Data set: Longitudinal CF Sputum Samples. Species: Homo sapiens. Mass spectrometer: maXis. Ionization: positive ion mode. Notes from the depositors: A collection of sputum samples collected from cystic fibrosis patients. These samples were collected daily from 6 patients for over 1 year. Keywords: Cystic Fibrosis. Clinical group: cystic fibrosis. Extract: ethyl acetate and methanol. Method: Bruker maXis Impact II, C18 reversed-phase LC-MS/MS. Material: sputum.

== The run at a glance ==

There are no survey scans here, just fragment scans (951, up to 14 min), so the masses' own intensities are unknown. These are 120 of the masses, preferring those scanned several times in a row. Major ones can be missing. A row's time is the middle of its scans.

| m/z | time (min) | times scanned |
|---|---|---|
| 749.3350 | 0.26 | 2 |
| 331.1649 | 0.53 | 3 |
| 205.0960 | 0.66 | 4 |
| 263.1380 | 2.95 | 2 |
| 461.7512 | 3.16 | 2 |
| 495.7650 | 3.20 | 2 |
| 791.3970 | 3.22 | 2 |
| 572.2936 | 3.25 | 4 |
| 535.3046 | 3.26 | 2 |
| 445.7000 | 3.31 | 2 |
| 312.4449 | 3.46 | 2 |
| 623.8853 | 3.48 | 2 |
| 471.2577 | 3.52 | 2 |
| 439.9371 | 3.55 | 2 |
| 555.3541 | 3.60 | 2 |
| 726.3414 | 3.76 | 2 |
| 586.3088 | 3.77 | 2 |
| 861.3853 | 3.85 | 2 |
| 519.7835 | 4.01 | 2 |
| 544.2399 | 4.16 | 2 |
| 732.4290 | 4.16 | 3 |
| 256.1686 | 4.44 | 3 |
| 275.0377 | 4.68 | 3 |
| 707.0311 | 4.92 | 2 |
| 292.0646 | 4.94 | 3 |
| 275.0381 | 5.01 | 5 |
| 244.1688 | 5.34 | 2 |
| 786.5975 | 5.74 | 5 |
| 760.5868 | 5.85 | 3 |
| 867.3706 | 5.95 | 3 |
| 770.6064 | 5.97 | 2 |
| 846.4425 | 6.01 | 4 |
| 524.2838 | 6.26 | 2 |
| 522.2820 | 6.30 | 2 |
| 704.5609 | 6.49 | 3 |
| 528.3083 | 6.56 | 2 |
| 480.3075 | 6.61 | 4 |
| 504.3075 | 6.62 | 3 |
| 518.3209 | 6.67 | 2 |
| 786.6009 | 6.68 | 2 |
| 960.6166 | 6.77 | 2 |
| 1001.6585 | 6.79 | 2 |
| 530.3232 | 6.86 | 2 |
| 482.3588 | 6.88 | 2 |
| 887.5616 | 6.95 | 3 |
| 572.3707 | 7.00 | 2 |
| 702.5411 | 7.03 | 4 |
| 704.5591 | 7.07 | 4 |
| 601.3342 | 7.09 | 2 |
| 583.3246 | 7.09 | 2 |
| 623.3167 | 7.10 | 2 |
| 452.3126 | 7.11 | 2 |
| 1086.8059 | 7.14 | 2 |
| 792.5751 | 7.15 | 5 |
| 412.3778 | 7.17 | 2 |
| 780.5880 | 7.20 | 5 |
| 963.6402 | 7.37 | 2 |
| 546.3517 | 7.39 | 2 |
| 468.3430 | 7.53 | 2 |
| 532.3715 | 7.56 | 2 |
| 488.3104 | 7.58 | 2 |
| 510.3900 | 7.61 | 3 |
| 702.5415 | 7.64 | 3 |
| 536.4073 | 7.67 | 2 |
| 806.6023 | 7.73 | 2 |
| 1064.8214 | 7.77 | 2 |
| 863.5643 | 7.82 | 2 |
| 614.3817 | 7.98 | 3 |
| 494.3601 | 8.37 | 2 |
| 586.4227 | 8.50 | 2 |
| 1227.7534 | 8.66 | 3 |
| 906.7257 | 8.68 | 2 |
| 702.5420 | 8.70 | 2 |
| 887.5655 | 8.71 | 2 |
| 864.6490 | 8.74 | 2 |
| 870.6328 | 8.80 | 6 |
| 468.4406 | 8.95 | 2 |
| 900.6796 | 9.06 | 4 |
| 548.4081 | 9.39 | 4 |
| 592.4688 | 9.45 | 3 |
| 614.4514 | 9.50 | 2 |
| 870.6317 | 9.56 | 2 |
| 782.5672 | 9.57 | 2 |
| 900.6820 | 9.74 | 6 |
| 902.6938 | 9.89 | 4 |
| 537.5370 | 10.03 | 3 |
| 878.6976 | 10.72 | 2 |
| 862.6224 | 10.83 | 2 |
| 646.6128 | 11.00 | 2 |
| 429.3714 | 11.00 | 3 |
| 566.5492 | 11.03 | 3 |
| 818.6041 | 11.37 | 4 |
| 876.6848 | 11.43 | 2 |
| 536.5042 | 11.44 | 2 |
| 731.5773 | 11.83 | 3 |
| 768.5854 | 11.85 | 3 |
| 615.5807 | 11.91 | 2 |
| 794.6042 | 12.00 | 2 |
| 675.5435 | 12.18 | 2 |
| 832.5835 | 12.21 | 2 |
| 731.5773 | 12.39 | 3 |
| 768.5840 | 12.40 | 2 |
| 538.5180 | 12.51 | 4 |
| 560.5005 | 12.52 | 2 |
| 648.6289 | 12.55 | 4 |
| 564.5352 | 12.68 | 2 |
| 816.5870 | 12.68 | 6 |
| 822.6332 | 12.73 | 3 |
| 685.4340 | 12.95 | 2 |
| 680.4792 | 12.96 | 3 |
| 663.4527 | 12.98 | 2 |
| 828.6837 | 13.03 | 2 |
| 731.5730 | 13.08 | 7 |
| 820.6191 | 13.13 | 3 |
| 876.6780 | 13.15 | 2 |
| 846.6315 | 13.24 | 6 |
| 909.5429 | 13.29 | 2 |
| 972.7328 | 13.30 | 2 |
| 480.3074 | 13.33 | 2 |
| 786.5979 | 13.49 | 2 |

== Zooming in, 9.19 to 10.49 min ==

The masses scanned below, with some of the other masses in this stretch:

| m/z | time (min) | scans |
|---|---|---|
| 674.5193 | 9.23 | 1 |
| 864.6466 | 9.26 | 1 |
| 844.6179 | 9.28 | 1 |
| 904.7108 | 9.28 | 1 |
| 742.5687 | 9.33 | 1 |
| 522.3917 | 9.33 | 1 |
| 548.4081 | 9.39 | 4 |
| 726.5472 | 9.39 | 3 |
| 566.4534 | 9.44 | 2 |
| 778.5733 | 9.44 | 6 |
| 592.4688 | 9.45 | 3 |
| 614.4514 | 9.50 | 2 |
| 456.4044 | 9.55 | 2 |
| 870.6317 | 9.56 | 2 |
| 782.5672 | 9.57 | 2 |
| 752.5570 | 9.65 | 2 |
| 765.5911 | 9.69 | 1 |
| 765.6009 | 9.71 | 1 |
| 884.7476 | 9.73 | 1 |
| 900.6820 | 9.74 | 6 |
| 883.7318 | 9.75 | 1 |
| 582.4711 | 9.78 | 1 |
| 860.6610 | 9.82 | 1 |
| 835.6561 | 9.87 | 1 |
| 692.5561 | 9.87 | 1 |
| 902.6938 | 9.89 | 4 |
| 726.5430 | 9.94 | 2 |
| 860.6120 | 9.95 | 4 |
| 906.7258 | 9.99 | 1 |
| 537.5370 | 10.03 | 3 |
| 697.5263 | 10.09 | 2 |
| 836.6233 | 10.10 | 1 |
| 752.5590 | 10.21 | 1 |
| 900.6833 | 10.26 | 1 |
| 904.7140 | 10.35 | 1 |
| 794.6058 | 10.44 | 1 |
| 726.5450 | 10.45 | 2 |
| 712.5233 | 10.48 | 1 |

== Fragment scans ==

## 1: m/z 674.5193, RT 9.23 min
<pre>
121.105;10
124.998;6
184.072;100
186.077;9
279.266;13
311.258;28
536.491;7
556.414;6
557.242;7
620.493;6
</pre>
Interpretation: Ion C36H73N3O6P+, likely [M+NH4]+ of C36H69N2O6P; structure open.
Fragment ions:
  279.266 C19H35O+
  556.414 C30H59N3O4P+ loss of C6H14O2

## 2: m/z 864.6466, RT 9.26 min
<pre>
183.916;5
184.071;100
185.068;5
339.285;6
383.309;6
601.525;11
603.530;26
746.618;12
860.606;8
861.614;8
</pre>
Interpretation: Ion C50H91NO8P+, likely [M+H]+ of C50H90NO8P; structure open. Likely class: Glycerophospholipids.
Fragment ions:
  339.285 C21H39O3+
  383.309 C23H43O4+
  601.525 C36H74O4P+
  603.530 C39H71O4+

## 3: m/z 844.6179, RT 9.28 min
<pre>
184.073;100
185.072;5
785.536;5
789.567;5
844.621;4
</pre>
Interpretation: Tentative composition C48H88NNaO7P+.
Fragment ions:
  785.536 C45H79NaO7P+ loss of C3H9N
  844.621 C48H88NNaO7P+ (precursor)

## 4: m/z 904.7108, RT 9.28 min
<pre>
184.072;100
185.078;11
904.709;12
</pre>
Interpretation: A weak lead: PC O-46:6, C54H98NO7P, [M+H]+. This scan alone may not settle the call.

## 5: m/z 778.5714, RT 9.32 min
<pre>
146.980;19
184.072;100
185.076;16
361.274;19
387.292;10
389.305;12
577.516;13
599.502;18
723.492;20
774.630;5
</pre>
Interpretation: Ion C45H81NO7P+, likely [M+H]+ of C45H80NO7P; structure open.
Fragment ions:
  361.274 C26H35N+•
  389.305 C28H39N+•

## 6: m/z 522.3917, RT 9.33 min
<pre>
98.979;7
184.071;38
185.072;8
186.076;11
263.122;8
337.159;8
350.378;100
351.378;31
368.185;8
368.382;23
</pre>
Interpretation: Tentative composition C27H57NO6P+. This scan alone may not settle the call.

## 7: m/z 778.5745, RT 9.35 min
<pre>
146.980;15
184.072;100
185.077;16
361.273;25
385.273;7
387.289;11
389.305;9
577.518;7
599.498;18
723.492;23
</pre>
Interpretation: Ion C45H81NO7P+, likely [M+H]+ of C45H80NO7P; structure open.
Fragment ions:
  387.289 C28H37N+•
  599.498 C39H67O4+ loss of C6H14NO3P

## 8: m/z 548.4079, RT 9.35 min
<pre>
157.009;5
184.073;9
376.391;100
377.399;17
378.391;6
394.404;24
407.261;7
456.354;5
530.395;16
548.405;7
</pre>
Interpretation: Probably LPE O-24:2, C29H58NO6P, as [M+H]+.
Fragment ions:
  376.391 C26H50N+ loss of C3H9O6P
  456.354 C26H51NO3P+ loss of C3H8O3
  530.395 C29H57NO5P+ loss of H2O
  548.405 C29H59NO6P+ (precursor)

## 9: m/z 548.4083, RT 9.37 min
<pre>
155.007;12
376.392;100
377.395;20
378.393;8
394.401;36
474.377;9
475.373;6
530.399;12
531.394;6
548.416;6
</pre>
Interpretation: Probably LPE O-24:2, C29H58NO6P, as [M+H]+.
Fragment ions:
  376.392 C26H50N+ loss of C3H9O6P
  394.401 C26H52NO+ loss of C3H7O5P

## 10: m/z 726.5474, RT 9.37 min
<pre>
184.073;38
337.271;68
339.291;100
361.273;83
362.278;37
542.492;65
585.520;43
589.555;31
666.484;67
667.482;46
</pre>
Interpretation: Tentative composition C41H77NO7P+. Likely class: Glycerophospholipids.
Fragment ions:
  337.271 C21H37O3+
  339.291 C24H37N+•
  585.520 C39H69O3+ loss of C2H8NO4P
  666.484 C38H69NO6P+ loss of C3H8O
  667.482 C38H70NO6P+•

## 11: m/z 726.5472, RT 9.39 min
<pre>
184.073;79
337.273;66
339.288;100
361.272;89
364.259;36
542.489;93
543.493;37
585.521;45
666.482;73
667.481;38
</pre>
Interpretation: Tentative composition C41H77NO7P+. Likely class: Glycerophospholipids. This scan alone may not settle the call.
Fragment ions:
  339.288 C21H39O3+
  361.272 C23H37O3+
  542.489 C36H64NO2+ loss of C5H13O5P
  585.521 C39H69O3+ loss of C2H8NO4P
  666.482 C38H69NO6P+ loss of C3H8O

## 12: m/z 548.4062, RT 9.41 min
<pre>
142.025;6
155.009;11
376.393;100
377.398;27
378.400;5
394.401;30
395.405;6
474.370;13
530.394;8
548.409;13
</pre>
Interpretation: Probably LPE O-24:2, C29H58NO6P, as [M+H]+.
Fragment ions:
  142.025 C2H9NO4P+
  155.009 C3H8O5P+
  376.393 C26H50N+ loss of C3H9O6P
  394.401 C26H52NO+ loss of C3H7O5P
  530.394 C29H57NO5P+ loss of H2O
  548.409 C29H59NO6P+ (precursor)

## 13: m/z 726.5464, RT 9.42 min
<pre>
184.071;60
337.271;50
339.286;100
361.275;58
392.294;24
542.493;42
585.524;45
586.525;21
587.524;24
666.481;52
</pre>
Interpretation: Tentative composition C41H77NO7P+. Likely class: Glycerophospholipids.
Fragment ions:
  337.271 C21H37O3+
  339.286 C21H39O3+
  361.275 C26H35N+•
  666.481 C38H69NO6P+ loss of C3H8O

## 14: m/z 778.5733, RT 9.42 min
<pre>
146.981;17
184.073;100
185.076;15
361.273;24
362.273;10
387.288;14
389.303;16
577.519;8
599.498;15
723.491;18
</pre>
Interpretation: Ion C45H81NO7P+, likely [M+H]+ of C45H80NO7P; structure open.
Fragment ions:
  387.288 C25H39O3+
  389.303 C25H41O3+
  599.498 C39H67O4+ loss of C6H14NO3P

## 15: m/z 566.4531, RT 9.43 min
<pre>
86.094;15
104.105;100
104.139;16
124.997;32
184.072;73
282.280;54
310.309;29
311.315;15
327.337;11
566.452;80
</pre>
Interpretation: Ion C30H65NO6P+, likely [M+H]+ of C30H64NO6P; structure open. Likely class: Glycerophospholipids.
Fragment ions:
  104.105 C5H14NO+
  310.309 C20H40NO+
  566.452 C30H65NO6P+ (precursor)

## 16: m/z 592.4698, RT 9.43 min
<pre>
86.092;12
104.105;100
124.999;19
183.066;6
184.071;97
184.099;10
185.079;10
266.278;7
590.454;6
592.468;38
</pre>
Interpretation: Lipid LPC O-24:1 (C32H66NO6P, [M+H]+); chains and positions are not fixed.
Fragment ions:
  104.105 C5H14NO+
  124.999 C2H6O4P+
  592.468 C32H67NO6P+ (precursor)

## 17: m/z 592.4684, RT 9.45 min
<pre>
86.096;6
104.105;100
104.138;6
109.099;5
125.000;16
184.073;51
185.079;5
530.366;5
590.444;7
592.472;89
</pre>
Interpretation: Small ions: 104.105 C5H14NO+, 86.096 C5H12N+. Possible markers: 104.105 (choline). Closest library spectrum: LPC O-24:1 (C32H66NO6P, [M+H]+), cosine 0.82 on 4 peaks; too weak to name it.

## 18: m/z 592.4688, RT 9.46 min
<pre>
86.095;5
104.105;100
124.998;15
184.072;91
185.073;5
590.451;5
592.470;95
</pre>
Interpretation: Ion formula C32H67NO6P+; adduct and structure open. Likely class: Glycerophospholipids.
Fragment ions:
  86.095 C5H12N+
  124.998 C2H6O4P+
  592.470 C32H67NO6P+ (precursor)

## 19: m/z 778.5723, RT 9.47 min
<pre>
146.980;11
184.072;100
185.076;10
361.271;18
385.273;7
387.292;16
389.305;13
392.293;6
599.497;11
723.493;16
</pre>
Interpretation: Ion C45H81NO7P+, likely [M+H]+ of C45H80NO7P; structure open.
Fragment ions:
  361.271 C23H37O3+
  392.293 C27H38NO+
  599.497 C39H67O4+ loss of C6H14NO3P

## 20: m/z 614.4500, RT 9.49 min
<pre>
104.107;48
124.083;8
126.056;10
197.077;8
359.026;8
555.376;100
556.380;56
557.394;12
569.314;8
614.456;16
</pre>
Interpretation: Comes out with scan 16, and the two masses fit one molecule, C32H66NO6P, as [M+H]+ there and [M+Na]+ here. A weak lead: LPC O-24:1, C32H66NO6P, [M+Na]+. This scan alone may not settle the call.
Fragment ions:
  104.107 C5H14NO+
  555.376 C29H57NaO6P+ loss of C3H9N

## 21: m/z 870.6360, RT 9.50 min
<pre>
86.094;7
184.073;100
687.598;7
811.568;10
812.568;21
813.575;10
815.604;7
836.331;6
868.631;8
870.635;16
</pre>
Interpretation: Probably PC 44:7, C52H90NO8P, as [M+H-H2O]+.
Fragment ions:
  812.568 C49H81O7P+•
  813.575 C49H82O7P+ loss of C3H7N

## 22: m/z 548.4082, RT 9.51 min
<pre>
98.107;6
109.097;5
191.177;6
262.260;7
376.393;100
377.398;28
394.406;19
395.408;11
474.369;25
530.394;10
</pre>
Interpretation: Probably LPE O-24:2, C29H58NO6P, as [M+H]+.
Fragment ions:
  191.177 C14H23+
  376.393 C26H50N+ loss of C3H9O6P
  474.369 C26H53NO4P+ loss of C3H6O2
  530.394 C29H57NO5P+ loss of H2O

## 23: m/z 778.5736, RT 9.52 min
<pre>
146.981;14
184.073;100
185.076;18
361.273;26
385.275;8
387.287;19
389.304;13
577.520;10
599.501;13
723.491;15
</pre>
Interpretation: Ion C45H81NO7P+, likely [M+H]+ of C45H80NO7P; structure open. Likely class: Glycerophospholipids.
Fragment ions:
  387.287 C25H39O3+
  577.520 C40H67NO+•

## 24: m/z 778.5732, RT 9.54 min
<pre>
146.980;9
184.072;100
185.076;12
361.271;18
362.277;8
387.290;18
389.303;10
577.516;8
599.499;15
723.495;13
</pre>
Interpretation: Ion formula C45H81NO7P+; adduct and structure open. Likely class: Glycerophospholipids.
Fragment ions:
  361.271 C23H37O3+
  387.290 C28H37N+•
  389.303 C25H41O3+
  577.516 C37H69O4+
  599.499 C39H67O4+ loss of C6H14NO3P

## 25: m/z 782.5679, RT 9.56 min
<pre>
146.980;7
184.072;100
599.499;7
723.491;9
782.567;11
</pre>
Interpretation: Ion formula C42H82NNaO8P+; adduct and structure open. Likely class: Glycerophospholipids.
Fragment ions:
  146.980 C2H5NaO4P+
  723.491 C39H73NaO8P+ loss of C3H9N
  782.567 C42H82NNaO8P+ (precursor)

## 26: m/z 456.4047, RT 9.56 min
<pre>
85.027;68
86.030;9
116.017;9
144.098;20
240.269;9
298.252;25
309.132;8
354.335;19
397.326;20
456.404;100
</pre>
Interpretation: Ion formula C27H54NO4+; adduct and structure open. Likely class: Fatty Acyls.
Fragment ions:
  85.027 C4H5O2+
  354.335 C22H44NO2+ loss of C5H10O2
  397.326 C24H45O4+ loss of C3H9N
  456.404 C27H54NO4+ (precursor)

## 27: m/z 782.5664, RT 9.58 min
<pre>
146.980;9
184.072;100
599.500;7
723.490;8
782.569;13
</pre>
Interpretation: Ion formula C42H82NNaO8P+; adduct and structure open.
Fragment ions:
  146.980 C2H5NaO4P+
  723.490 C39H73NaO8P+ loss of C3H9N
  782.569 C42H82NNaO8P+ (precursor)

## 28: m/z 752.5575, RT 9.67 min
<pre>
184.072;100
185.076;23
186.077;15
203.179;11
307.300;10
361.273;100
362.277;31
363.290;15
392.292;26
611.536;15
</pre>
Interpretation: Ion formula C43H79NO7P+; adduct and structure open. Likely class: Glycerophospholipids.
Fragment ions:
  203.179 C15H23+
  363.290 C26H37N+•
  392.292 C27H38NO+
  611.536 C41H71O3+ loss of C2H8NO4P

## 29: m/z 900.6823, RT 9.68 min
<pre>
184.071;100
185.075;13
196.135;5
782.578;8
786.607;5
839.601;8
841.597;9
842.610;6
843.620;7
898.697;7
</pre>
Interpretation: A weak lead: PC O-46:8, C54H94NO7P, [M+H]+. This scan alone may not settle the call.
Fragment ions:
  782.578 C48H81NO5P+ loss of C6H14O2
  786.607 C48H85NO5P+ loss of C6H10O2
  841.597 C51H86O7P+ loss of C3H9N
  843.620 C51H88O7P+ loss of C3H7N

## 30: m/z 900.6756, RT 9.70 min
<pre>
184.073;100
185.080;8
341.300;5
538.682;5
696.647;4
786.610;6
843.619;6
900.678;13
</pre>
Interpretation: A weak lead: PC O-46:8, C54H94NO7P, [M+H]+. This scan alone may not settle the call.
Fragment ions:
  185.080 C9H13O4+
  341.300 C21H41O3+
  786.610 C48H85NO5P+ loss of C6H10O2
  843.619 C51H88O7P+ loss of C3H7N
  900.678 C54H95NO7P+ (precursor)

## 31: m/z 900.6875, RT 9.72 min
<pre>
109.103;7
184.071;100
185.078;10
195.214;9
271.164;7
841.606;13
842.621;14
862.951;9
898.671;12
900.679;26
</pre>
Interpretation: Tentative composition C54H95NO7P+. This scan alone may not settle the call.
Fragment ions:
  185.078 C9H13O4+
  271.164 C11H28O5P+
  841.606 C51H86O7P+ loss of C3H9N
  900.679 C54H95NO7P+ (precursor)

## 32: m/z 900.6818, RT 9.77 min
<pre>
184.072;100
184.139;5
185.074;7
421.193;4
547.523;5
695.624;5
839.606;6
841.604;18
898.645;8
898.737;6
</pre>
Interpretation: Tentative composition C54H95NO7P+. This scan alone may not settle the call.
Fragment ions:
  841.604 C51H86O7P+ loss of C3H9N

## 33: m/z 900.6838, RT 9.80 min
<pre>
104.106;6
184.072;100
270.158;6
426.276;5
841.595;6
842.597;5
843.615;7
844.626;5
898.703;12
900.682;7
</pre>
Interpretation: A weak lead: PC O-46:8, C54H94NO7P, [M+H]+. This scan alone may not settle the call.
Fragment ions:
  104.106 C5H14NO+
  426.276 C30H36NO+
  842.597 C50H85NO7P+ loss of C4H10
  843.615 C51H88O7P+ loss of C3H7N
  900.682 C54H95NO7P+ (precursor)

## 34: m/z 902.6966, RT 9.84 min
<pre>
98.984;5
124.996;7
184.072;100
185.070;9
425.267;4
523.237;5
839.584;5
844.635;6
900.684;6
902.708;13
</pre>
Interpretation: Tentative composition C54H97NO7P+.
Fragment ions:
  98.984 H4O4P+

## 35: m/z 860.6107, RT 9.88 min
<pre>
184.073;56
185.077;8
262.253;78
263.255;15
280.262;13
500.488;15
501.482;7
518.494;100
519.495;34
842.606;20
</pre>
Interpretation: phosphatidylcholine; PC 42:7; C50H86NO8P; [M+H]+.
Fragment ions:
  280.262 C18H34NO+
  501.482 C31H65O4+

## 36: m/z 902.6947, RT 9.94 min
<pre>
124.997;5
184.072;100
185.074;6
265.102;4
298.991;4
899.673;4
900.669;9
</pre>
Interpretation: Tentative composition C54H97NO7P+.
Fragment ions:
  124.997 C2H6O4P+

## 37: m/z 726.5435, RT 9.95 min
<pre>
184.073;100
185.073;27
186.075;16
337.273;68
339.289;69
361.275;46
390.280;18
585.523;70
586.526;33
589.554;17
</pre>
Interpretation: Ion formula C41H77NO7P+; adduct and structure open. Likely class: Glycerophospholipids.
Fragment ions:
  339.289 C24H37N+•
  361.275 C26H35N+•
  585.523 C39H69O3+ loss of C2H8NO4P
  589.554 C39H73O3+ loss of C2H4NO4P

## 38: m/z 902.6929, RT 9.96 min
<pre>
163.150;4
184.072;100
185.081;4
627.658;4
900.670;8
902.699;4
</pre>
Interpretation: Tentative composition C54H97NO7P+.

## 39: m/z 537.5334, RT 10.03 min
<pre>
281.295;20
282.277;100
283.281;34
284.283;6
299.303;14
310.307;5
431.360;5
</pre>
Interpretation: [M+H]+ of C34H68N2O2; a weak lead is N-[2-(hexadecanoylamino)ethyl]hexadecanamide, CCCCCCCCCCCCCCCC(=O)NCCNC(=O)CCCCCCCCCCCCCCC or something close to it. Likely class: Fatty Acyls.
Fragment ions:
  282.277 C18H36NO+
  299.303 C18H39N2O+
  310.307 C20H40NO+

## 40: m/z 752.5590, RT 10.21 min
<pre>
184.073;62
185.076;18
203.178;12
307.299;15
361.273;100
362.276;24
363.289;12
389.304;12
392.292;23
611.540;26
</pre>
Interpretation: Ion formula C43H79NO7P+; adduct and structure open. Likely class: Glycerophospholipids.
Fragment ions:
  203.178 C15H23+
  363.289 C26H37N+•

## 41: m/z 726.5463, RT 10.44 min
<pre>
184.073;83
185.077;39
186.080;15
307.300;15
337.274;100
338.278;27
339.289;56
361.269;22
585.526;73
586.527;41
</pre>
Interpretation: Ion formula C41H77NO7P+; adduct and structure open. Likely class: Glycerophospholipids.
Fragment ions:
  337.274 C24H35N+•
  339.289 C24H37N+•
  361.269 C23H37O3+
  586.527 C35H73NO3P+ loss of C6H4O4

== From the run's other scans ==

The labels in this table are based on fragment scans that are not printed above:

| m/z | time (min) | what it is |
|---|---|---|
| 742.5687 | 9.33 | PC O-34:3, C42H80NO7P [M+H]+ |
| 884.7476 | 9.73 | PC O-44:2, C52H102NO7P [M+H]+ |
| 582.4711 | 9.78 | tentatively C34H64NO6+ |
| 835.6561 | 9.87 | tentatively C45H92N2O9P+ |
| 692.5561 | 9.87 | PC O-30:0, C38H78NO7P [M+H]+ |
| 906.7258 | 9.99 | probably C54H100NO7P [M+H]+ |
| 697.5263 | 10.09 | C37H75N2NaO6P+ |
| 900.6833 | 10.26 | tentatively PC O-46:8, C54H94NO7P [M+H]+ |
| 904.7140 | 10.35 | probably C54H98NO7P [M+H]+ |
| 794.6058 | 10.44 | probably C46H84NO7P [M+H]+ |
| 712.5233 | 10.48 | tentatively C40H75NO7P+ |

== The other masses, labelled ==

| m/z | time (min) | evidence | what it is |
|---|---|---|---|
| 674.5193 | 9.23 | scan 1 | probably C36H69N2O6P [M+NH4]+ |
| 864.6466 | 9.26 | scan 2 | probably C50H90NO8P [M+H]+ |
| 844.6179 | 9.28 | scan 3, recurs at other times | tentatively C48H88NNaO7P+ (perhaps background, or a peak's tail) |
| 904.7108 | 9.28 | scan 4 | tentatively PC O-46:6, C54H98NO7P [M+H]+ |
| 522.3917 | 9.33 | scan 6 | tentatively C27H57NO6P+ |
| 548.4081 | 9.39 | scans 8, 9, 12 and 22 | likely LPE O-24:2, C29H58NO6P [M+H]+ |
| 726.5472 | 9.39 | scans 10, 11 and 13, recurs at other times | tentatively C41H77NO7P+ (perhaps background, or a peak's tail) |
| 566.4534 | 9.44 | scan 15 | probably C30H64NO6P [M+H]+ |
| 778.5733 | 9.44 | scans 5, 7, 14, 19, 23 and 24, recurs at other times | probably C45H80NO7P [M+H]+ (perhaps background, or a peak's tail) |
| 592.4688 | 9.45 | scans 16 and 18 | LPC O-24:1, C32H66NO6P [M+H]+ |
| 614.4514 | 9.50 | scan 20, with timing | probably [M+Na]+ of the molecule that gives 592.4688 (LPC O-24:1) |
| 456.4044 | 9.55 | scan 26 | C27H54NO4+ |
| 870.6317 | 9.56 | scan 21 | likely PC 44:7, C52H90NO8P [M+H-H2O]+ |
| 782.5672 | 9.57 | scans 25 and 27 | C42H82NNaO8P+ |
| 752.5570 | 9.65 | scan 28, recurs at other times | C43H79NO7P+ (perhaps background, or a peak's tail) |
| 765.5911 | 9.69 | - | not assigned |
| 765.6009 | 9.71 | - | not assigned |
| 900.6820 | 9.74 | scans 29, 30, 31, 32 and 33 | tentatively PC O-46:8, C54H94NO7P [M+H]+ |
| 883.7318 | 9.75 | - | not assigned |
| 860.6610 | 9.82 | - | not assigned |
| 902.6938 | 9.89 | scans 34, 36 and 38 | tentatively C54H97NO7P+ |
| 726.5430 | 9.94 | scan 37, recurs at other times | C41H77NO7P+ (perhaps background, or a peak's tail) |
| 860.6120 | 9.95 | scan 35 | PC 42:7, C50H86NO8P [M+H]+ |
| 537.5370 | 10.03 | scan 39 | tentatively N-[2-(hexadecanoylamino)ethyl]hexadecanamide or an isomer, C34H68N2O2 [M+H]+, usually a lab contaminant |
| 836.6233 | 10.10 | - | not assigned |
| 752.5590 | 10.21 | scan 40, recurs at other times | C43H79NO7P+ (perhaps background, or a peak's tail) |
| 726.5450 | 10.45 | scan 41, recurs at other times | C41H77NO7P+ (perhaps background, or a peak's tail) |

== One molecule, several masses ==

- At 9.45 min, 2 masses probably come from one molecule, LPC O-24:1 (C32H66NO6P): 592.4688 [M+H]+ and 614.4514 [M+Na]+.